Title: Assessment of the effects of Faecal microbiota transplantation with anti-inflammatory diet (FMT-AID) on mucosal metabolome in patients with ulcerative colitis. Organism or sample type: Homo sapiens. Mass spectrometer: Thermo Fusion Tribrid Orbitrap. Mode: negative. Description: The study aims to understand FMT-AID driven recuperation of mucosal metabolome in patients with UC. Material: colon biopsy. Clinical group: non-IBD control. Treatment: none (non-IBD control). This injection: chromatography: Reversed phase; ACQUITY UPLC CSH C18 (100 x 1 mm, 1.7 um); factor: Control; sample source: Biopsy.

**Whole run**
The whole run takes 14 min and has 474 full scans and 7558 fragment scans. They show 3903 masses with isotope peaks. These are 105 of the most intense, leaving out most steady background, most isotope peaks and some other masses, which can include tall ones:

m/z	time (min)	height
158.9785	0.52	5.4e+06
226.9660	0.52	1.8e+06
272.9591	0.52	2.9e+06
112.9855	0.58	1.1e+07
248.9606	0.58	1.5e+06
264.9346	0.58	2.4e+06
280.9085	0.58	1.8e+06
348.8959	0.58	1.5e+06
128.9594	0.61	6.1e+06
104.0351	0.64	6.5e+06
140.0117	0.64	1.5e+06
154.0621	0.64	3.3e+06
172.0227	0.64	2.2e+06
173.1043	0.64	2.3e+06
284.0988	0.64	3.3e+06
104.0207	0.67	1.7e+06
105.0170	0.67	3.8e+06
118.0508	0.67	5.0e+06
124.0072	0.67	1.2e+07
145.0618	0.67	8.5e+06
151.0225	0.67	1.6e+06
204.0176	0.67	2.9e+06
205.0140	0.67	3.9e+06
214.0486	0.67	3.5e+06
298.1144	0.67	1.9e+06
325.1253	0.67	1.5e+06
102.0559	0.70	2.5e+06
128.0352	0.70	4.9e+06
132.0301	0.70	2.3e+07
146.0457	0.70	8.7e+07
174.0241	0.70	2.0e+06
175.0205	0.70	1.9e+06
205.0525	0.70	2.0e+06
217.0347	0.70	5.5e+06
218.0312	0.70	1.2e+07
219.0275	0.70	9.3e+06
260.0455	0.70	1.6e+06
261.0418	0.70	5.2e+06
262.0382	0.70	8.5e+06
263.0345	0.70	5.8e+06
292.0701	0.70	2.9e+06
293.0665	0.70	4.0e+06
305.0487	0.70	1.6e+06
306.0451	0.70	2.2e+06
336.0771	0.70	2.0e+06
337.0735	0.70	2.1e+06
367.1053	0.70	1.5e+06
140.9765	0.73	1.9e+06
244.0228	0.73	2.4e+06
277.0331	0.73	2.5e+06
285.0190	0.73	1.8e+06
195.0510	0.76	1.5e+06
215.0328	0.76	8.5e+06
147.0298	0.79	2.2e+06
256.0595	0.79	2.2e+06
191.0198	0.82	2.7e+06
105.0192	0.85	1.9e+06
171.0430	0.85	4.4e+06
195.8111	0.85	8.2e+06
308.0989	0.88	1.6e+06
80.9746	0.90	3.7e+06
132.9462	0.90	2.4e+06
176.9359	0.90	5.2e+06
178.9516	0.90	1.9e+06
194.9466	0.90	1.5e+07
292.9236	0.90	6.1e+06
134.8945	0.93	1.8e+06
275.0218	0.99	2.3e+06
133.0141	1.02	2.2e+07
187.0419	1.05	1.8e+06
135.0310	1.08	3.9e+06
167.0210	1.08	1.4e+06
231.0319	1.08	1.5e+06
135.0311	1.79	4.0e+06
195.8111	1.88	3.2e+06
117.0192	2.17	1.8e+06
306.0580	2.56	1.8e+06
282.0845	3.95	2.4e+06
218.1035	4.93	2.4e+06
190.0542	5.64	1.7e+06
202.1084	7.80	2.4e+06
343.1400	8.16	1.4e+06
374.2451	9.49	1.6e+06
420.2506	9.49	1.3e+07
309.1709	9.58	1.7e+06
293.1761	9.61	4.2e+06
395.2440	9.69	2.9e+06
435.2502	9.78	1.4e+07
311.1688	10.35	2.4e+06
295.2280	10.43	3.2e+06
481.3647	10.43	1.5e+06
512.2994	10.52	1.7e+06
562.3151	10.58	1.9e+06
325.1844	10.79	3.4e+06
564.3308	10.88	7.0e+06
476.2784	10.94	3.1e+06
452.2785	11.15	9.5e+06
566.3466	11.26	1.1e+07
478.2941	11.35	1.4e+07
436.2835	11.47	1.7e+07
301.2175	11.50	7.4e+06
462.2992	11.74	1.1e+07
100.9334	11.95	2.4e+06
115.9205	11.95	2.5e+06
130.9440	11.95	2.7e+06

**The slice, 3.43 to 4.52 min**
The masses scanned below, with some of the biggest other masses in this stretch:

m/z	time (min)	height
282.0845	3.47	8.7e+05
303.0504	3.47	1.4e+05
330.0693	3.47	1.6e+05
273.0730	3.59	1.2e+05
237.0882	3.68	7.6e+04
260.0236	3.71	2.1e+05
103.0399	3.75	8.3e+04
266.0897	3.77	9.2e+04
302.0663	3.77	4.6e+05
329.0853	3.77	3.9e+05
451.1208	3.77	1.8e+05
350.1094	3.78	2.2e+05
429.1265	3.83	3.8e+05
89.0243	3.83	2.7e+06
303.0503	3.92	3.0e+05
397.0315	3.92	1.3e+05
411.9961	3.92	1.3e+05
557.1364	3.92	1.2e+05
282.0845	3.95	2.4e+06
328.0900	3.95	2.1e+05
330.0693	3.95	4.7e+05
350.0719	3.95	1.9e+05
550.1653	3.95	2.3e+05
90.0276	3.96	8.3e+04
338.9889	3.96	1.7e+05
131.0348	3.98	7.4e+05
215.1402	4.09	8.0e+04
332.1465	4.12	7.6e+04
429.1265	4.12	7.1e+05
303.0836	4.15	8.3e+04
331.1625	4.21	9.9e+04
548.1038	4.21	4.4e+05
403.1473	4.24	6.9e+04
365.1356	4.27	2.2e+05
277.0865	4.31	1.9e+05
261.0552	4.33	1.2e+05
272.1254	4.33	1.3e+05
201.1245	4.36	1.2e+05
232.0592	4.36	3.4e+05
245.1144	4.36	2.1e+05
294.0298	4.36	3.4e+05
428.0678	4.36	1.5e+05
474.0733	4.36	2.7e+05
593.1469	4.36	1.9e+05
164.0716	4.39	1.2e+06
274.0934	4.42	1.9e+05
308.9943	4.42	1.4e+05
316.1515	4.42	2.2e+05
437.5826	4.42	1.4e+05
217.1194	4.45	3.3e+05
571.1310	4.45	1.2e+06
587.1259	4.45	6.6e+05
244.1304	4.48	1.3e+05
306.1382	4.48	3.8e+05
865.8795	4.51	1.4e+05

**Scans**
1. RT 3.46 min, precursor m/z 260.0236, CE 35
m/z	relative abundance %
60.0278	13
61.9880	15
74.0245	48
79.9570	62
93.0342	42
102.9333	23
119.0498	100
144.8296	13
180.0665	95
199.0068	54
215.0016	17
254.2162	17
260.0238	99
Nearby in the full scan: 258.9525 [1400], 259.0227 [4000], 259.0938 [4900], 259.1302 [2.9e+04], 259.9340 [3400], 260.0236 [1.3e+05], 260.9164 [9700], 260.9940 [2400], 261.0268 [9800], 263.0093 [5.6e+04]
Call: Peaks explained: 199.0068 C8H7O4S-, 180.0665 C9H10NO3-, 119.0498 C8H7O-. The ion is C9H10NO6S-. Likely class: Carboxylic acids and derivatives.

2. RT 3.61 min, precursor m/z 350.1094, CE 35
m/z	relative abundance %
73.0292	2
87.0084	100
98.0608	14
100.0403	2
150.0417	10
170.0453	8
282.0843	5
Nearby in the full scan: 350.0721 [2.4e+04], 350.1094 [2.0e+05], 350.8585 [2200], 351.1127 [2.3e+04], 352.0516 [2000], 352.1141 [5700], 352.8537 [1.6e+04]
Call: Likely formula C13H21NO10 ([M-H]-, ion C13H20NO10-). Likely class: Organooxygen compounds.
Ranked candidates for C13H21NO10 [M-H]-:
N-Acetyl-9-O-acetylneuraminic acid, CC(=O)NC1C(O)CC(O)(C(=O)O)OC1C(O)C(O)COC(C)=O, p=47%
7-O-Acetyl-N-acetylneuraminic acid, CC(=O)NC1C(O)CC(O)(C(=O)O)OC1C(OC(C)=O)C(O)CO, p=10%
CC(=O)NC(C(O)CC(=O)C(=O)O)C(O)C(O)C(O)COC(C)=O, p=5%
CC(=O)NC1C(O)CC(O)(C(=O)O)OC1C(O)C(CO)OC(C)=O, p=4%
CC(=O)NC1C(OC(C)=O)CC(O)(C(=O)O)OC1C(O)C(O)CO, p=3%
not listed, p=31%

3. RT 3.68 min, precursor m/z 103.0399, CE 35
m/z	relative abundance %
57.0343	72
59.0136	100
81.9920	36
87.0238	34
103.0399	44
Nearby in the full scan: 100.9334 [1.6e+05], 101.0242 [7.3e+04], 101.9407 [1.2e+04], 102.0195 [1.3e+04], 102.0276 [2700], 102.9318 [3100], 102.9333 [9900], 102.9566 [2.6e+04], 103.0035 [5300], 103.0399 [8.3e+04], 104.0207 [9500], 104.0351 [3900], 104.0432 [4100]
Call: Assigned product ions: 59.0136 C2H3O2-, 57.0343 C3H5O-. The ion is C4H7O3-.

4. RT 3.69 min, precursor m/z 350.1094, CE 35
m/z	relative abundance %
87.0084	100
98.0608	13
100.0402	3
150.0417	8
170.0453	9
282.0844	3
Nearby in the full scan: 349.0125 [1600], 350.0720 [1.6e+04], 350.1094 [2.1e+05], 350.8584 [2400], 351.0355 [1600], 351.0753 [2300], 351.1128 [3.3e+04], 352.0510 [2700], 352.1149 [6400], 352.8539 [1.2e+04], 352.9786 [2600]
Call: Likely formula C13H21NO10 ([M-H]-, ion C13H20NO10-). Likely class: Organooxygen compounds.
Ranked candidates for C13H21NO10 [M-H]-:
N-Acetyl-9-O-acetylneuraminic acid, CC(=O)NC1C(O)CC(O)(C(=O)O)OC1C(O)C(O)COC(C)=O, p=47%
7-O-Acetyl-N-acetylneuraminic acid, CC(=O)NC1C(O)CC(O)(C(=O)O)OC1C(OC(C)=O)C(O)CO, p=10%
CC(=O)NC(C(O)CC(=O)C(=O)O)C(O)C(O)C(O)COC(C)=O, p=5%
CC(=O)NC1C(O)CC(O)(C(=O)O)OC1C(O)C(CO)OC(C)=O, p=4%
CC(=O)NC1C(OC(C)=O)CC(O)(C(=O)O)OC1C(O)C(O)CO, p=3%
not listed, p=31%

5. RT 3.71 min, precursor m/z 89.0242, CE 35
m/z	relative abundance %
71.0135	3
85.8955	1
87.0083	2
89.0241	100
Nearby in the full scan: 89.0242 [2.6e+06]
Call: The ion is C3H5O3-. May be an in-source fragment.

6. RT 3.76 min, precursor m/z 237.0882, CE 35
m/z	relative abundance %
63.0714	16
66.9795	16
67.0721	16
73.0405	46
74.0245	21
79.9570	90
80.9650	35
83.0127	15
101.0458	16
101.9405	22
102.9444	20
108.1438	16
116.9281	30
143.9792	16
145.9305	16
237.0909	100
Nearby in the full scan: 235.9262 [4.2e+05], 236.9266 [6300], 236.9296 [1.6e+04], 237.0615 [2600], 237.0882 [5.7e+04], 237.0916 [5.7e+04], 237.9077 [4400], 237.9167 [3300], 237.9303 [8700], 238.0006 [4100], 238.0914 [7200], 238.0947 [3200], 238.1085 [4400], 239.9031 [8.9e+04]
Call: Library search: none. No formula scored well. The spectrum may be mixed.

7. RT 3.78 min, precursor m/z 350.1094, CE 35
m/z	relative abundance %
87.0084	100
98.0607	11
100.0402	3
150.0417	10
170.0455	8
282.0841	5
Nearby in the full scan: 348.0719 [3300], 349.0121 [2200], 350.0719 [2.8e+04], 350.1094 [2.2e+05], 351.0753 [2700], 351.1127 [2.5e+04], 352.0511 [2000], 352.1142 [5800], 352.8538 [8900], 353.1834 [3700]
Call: Likely formula C13H21NO10 ([M-H]-, ion C13H20NO10-). Likely class: Organooxygen compounds.
Ranked candidates for C13H21NO10 [M-H]-:
N-Acetyl-9-O-acetylneuraminic acid, CC(=O)NC1C(O)CC(O)(C(=O)O)OC1C(O)C(O)COC(C)=O, p=47%
7-O-Acetyl-N-acetylneuraminic acid, CC(=O)NC1C(O)CC(O)(C(=O)O)OC1C(OC(C)=O)C(O)CO, p=10%
CC(=O)NC(C(O)CC(=O)C(=O)O)C(O)C(O)C(O)COC(C)=O, p=5%
CC(=O)NC1C(O)CC(O)(C(=O)O)OC1C(O)C(CO)OC(C)=O, p=4%
CC(=O)NC1C(OC(C)=O)CC(O)(C(=O)O)OC1C(O)C(O)CO, p=3%
not listed, p=31%

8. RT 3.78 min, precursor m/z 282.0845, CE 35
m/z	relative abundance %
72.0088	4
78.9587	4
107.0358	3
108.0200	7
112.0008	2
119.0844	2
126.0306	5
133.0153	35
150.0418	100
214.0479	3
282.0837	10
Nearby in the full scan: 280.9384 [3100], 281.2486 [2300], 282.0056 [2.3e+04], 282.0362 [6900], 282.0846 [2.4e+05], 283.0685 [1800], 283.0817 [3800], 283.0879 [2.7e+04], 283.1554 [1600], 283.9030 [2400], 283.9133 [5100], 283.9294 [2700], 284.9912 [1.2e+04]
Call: The precursor loses C5H8O4 (an anhydropentose) to 150.0418. Level 2: Guanosine | C10H13N5O5 | [M-H]- | N=c1nc(O)c2ncn(C3OC(CO)C(O)C3O)c2[nH]1. Belongs to Nucleosides, nucleotides, and analogues / Purine nucleosides.

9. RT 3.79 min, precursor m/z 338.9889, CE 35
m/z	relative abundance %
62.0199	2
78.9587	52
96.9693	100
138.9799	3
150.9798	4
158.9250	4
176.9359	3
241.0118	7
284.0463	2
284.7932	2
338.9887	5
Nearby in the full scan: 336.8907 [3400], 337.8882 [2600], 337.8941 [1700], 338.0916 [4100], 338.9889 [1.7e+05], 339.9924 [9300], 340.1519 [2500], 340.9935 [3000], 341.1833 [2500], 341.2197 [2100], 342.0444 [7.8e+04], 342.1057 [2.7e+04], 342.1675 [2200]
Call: Fragments: 96.9693 H2O4P-, 78.9587 O3P-. Likely formula C6H14O12P2 ([M-H]-, ion C6H13O12P2-). Likely class: Organooxygen compounds.

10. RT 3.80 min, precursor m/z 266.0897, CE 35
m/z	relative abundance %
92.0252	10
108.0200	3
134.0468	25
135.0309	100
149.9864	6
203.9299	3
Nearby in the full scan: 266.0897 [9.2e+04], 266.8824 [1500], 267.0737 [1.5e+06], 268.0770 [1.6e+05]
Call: Fragments: 135.0309 C5H3N4O-, 134.0468 C5H4N5-, 92.0252 C4H2N3-. Likely formula C10H13N5O4 ([M-H]-, ion C10H12N5O4-).

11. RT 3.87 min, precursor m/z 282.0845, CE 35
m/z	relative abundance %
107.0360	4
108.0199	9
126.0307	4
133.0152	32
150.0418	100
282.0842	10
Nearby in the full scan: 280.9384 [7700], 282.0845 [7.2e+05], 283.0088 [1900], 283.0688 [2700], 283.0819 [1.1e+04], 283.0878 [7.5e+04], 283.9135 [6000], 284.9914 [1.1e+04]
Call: Losses: C5H8O4 (an anhydropentose) to 150.0418. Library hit: Guanosine; C10H13N5O5; [M-H]-; N=c1nc(O)c2ncn(C3OC(CO)C(O)C3O)c2[nH]1. (Purine nucleosides)

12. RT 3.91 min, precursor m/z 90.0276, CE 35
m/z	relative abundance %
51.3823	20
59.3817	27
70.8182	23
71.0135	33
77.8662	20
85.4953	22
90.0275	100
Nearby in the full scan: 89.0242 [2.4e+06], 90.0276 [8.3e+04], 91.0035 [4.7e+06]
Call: Ion formula probably C3H5O3-. What was isolated is the M+1 isotope of that ion.

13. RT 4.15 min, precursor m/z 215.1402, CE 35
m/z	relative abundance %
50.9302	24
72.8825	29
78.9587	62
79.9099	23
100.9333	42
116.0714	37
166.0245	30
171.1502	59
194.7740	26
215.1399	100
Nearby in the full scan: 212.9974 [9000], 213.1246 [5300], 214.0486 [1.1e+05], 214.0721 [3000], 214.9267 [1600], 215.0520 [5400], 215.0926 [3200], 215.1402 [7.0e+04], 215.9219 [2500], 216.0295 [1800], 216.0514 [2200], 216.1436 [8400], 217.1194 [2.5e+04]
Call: Assigned product ions: 171.1502 C9H19N2O-, 116.0714 C5H10NO2-. Ion formula probably C10H19N2O3-. Some main peaks are unassigned, so the spectrum may be mixed.

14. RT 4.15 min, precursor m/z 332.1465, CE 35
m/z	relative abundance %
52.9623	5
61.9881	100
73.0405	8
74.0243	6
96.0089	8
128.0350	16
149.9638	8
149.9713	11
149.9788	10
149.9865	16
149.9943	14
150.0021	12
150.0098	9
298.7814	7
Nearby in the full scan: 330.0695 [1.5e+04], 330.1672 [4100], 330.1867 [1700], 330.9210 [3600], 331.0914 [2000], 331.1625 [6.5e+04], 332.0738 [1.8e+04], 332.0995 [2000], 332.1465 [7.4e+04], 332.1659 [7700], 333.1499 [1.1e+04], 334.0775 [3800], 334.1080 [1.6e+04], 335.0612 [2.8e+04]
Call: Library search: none. Formula candidates: C13H22N3O7-, score 0.77.

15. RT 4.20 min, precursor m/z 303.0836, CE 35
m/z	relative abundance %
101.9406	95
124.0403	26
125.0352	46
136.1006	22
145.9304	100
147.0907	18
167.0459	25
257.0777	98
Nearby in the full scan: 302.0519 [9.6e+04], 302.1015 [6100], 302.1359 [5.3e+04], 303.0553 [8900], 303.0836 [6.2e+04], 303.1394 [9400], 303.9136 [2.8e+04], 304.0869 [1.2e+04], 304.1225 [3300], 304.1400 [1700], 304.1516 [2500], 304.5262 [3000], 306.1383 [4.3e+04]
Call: Peaks explained: 257.0777 C10H13N2O6-, 167.0459 C7H7N2O3-, 125.0352 C5H5N2O2-, 124.0403 C6H6NO2-. The ion is C11H15N2O8-. Likely class: Pyrimidine nucleosides.

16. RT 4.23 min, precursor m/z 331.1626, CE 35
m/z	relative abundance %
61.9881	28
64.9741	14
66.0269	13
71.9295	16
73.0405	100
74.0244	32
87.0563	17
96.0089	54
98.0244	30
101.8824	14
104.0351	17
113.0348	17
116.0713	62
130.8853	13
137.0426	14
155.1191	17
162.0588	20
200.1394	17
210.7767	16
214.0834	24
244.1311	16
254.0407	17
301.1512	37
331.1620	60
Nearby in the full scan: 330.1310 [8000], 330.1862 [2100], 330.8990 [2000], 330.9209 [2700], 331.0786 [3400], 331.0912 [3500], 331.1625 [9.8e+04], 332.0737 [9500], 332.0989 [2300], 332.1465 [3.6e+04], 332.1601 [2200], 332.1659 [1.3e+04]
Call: The ion is C13H23N4O6-. Likely class: Polypeptides. This scan alone may not settle the call.

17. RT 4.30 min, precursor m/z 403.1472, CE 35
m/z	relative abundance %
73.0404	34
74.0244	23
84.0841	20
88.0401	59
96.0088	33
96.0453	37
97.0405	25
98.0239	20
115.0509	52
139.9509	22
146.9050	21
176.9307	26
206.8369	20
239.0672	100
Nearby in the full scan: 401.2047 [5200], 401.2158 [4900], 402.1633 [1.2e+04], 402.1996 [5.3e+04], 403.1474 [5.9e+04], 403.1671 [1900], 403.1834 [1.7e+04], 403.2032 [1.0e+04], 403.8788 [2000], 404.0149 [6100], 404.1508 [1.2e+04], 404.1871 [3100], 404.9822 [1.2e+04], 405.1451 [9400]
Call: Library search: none. Formula candidates: C15H23N4O9-, score 0.58. If right, neutral C15H24N4O9, [M-H]-. If C15H23N4O9-: fragment formulas: 239.0672 C10H11N2O5-, 88.0401 C3H6NO2-.

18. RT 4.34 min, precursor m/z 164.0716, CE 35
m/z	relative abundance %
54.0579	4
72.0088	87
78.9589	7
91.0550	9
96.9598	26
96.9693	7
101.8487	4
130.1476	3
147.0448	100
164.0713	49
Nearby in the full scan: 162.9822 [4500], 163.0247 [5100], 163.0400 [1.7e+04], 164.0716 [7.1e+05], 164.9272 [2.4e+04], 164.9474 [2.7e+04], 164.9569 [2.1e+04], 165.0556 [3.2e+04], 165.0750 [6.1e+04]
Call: Putatively Phenylalanine (C9H11NO2, [M-H]-): NC(Cc1ccccc1)C(=O)O. (Carboxylic acids and derivatives)

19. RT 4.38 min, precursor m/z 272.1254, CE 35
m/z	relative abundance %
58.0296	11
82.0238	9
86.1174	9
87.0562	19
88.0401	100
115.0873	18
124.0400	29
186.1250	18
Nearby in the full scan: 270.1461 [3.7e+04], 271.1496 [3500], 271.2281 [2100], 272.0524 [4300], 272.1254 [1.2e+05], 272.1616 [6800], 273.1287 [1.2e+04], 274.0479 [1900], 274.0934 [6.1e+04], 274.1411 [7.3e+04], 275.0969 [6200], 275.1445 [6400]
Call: Tentatively CC(=O)NC(C)C(=O)NC(C)C(=O)NC(C)C(=O)O or a related isomer (C11H19N3O5, [M-H]-).

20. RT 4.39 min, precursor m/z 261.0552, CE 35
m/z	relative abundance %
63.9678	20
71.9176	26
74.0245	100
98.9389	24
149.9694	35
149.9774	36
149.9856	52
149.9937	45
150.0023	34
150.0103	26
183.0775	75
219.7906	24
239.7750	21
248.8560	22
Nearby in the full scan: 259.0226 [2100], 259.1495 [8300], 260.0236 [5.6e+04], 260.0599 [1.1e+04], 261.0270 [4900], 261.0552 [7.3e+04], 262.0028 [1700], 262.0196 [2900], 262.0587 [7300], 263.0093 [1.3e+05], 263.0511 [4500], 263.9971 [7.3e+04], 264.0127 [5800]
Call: Likely formula C9H14N2O5S ([M-H]-, ion C9H13N2O5S-). Likely class: Carboxylic acids and derivatives. This scan alone may not settle the call.
Ranked candidates for C9H14N2O5S [M-H]-:
O=C(O)CNC(=O)C1CCSCC(C(=O)O)N1 (in silico), p=12%
2-(1,3-thiazolidine-4-carbonylamino)pentanedioic acid, O=C(O)CCC(NC(=O)C1CSCN1)C(=O)O, p=3%
not listed, p=85%

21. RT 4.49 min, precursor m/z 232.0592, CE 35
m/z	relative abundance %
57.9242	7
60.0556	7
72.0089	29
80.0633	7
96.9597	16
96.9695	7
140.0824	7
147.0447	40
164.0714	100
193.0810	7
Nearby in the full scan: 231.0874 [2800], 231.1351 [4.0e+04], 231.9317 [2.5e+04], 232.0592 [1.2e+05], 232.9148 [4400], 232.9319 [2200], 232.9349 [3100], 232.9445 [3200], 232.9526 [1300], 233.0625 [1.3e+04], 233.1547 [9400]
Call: Comes out with scan 18, and the two masses fit one molecule, C9H11NO2, as [M-H]- there and [M-H+HCOONa]- here. [M-H+HCOONa]- of C9H11NO2: Phenylalanine, NC(Cc1ccccc1)C(=O)O. Likely class: Carboxylic acids and derivatives. This ion alone may not settle the call.

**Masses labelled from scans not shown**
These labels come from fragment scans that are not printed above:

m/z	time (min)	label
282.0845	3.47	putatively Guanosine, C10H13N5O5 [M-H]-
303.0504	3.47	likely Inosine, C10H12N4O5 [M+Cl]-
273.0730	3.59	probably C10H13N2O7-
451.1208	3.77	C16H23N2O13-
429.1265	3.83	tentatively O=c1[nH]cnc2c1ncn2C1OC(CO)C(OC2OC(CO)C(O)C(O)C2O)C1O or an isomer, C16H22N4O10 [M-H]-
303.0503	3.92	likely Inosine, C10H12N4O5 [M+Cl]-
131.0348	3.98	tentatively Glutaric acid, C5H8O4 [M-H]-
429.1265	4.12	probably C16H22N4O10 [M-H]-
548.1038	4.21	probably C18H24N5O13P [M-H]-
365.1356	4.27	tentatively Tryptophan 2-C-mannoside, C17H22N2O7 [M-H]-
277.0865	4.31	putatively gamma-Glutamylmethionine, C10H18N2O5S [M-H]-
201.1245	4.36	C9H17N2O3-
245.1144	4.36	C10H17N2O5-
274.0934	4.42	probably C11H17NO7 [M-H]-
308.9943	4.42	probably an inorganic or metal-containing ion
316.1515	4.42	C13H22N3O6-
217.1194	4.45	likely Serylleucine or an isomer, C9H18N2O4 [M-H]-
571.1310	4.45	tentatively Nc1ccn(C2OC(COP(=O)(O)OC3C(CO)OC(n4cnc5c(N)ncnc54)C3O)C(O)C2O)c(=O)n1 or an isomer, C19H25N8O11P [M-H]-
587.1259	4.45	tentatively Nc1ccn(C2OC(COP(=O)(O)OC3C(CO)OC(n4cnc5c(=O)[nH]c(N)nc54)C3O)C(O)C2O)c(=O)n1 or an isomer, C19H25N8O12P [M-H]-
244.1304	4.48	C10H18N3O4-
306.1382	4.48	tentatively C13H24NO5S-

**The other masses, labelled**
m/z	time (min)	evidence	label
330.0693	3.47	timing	probably [M+NO3]- of the molecule that gives 303.0504 (likely Inosine)
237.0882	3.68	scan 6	unlabelled
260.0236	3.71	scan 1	C9H10NO6S-
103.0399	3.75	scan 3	C4H7O3-
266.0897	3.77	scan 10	probably C10H13N5O4 [M-H]-
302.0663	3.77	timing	probably [M+Cl]- of the molecule that gives 266.0897 (C10H13N5O4)
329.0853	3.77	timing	probably [M+NO3]- of the molecule that gives 266.0897 (C10H13N5O4)
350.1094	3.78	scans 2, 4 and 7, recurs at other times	probably C13H21NO10 [M-H]- (perhaps background, or a peak's tail)
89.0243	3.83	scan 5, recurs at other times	C3H5O3- (perhaps background, or a peak's tail)
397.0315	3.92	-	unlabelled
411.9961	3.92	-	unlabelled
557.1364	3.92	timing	probably [2M+Na-2H]- of the molecule that gives 303.0503 (likely Inosine)
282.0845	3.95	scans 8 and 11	putatively Guanosine, C10H13N5O5 [M-H]-
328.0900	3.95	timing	probably [M+HCOO]- of the molecule that gives 282.0845 (putatively Guanosine)
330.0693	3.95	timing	probably [M+NO3]- of the molecule that gives 303.0503 (likely Inosine)
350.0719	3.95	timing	probably [M-H+HCOONa]- of the molecule that gives 282.0845 (putatively Guanosine)
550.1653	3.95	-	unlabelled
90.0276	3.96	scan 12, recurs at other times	perhaps an isotope peak of C3H5O3- (perhaps background, or a peak's tail)
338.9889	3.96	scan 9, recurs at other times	probably C6H14O12P2 [M-H]- (perhaps background, or a peak's tail)
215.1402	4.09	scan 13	tentatively C10H19N2O3- (the spectrum may be mixed)
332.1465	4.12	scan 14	unlabelled
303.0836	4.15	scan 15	C11H15N2O8-
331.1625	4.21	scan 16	probably C13H23N4O6-
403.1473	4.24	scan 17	unlabelled
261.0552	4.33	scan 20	probably C9H14N2O5S [M-H]-
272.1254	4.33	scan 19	tentatively CC(=O)NC(C)C(=O)NC(C)C(=O)NC(C)C(=O)O or an isomer, C11H19N3O5 [M-H]-
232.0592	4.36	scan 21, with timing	probably [M-H+HCOONa]- of the molecule that gives 164.0716 (putatively Phenylalanine)
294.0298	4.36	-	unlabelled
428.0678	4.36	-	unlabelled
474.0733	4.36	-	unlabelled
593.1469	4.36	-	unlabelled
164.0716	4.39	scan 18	putatively Phenylalanine, C9H11NO2 [M-H]-
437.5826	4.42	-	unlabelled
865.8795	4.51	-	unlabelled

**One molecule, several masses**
- At 3.47 min, 2 masses probably come from one molecule, likely Inosine (C10H12N4O5): 303.0504 [M+Cl]- and 330.0693 [M+NO3]-.
- At 3.77 min, 3 masses probably come from one molecule, C10H13N5O4: 266.0897 [M-H]-, 302.0663 [M+Cl]- and 329.0853 [M+NO3]-.
- At 3.92 min, 3 masses probably come from one molecule, likely Inosine (C10H12N4O5): 303.0503 [M+Cl]-, 330.0693 [M+NO3]- and 557.1364 [2M+Na-2H]-.
- At 3.95 min, 3 masses probably come from one molecule, putatively Guanosine (C10H13N5O5): 282.0845 [M-H]-, 328.0900 [M+HCOO]- and 350.0719 [M-H+HCOONa]-.
- At 4.39 min, 2 masses probably come from one molecule, putatively Phenylalanine (C9H11NO2): 164.0716 [M-H]- and 232.0592 [M-H+HCOONa]-.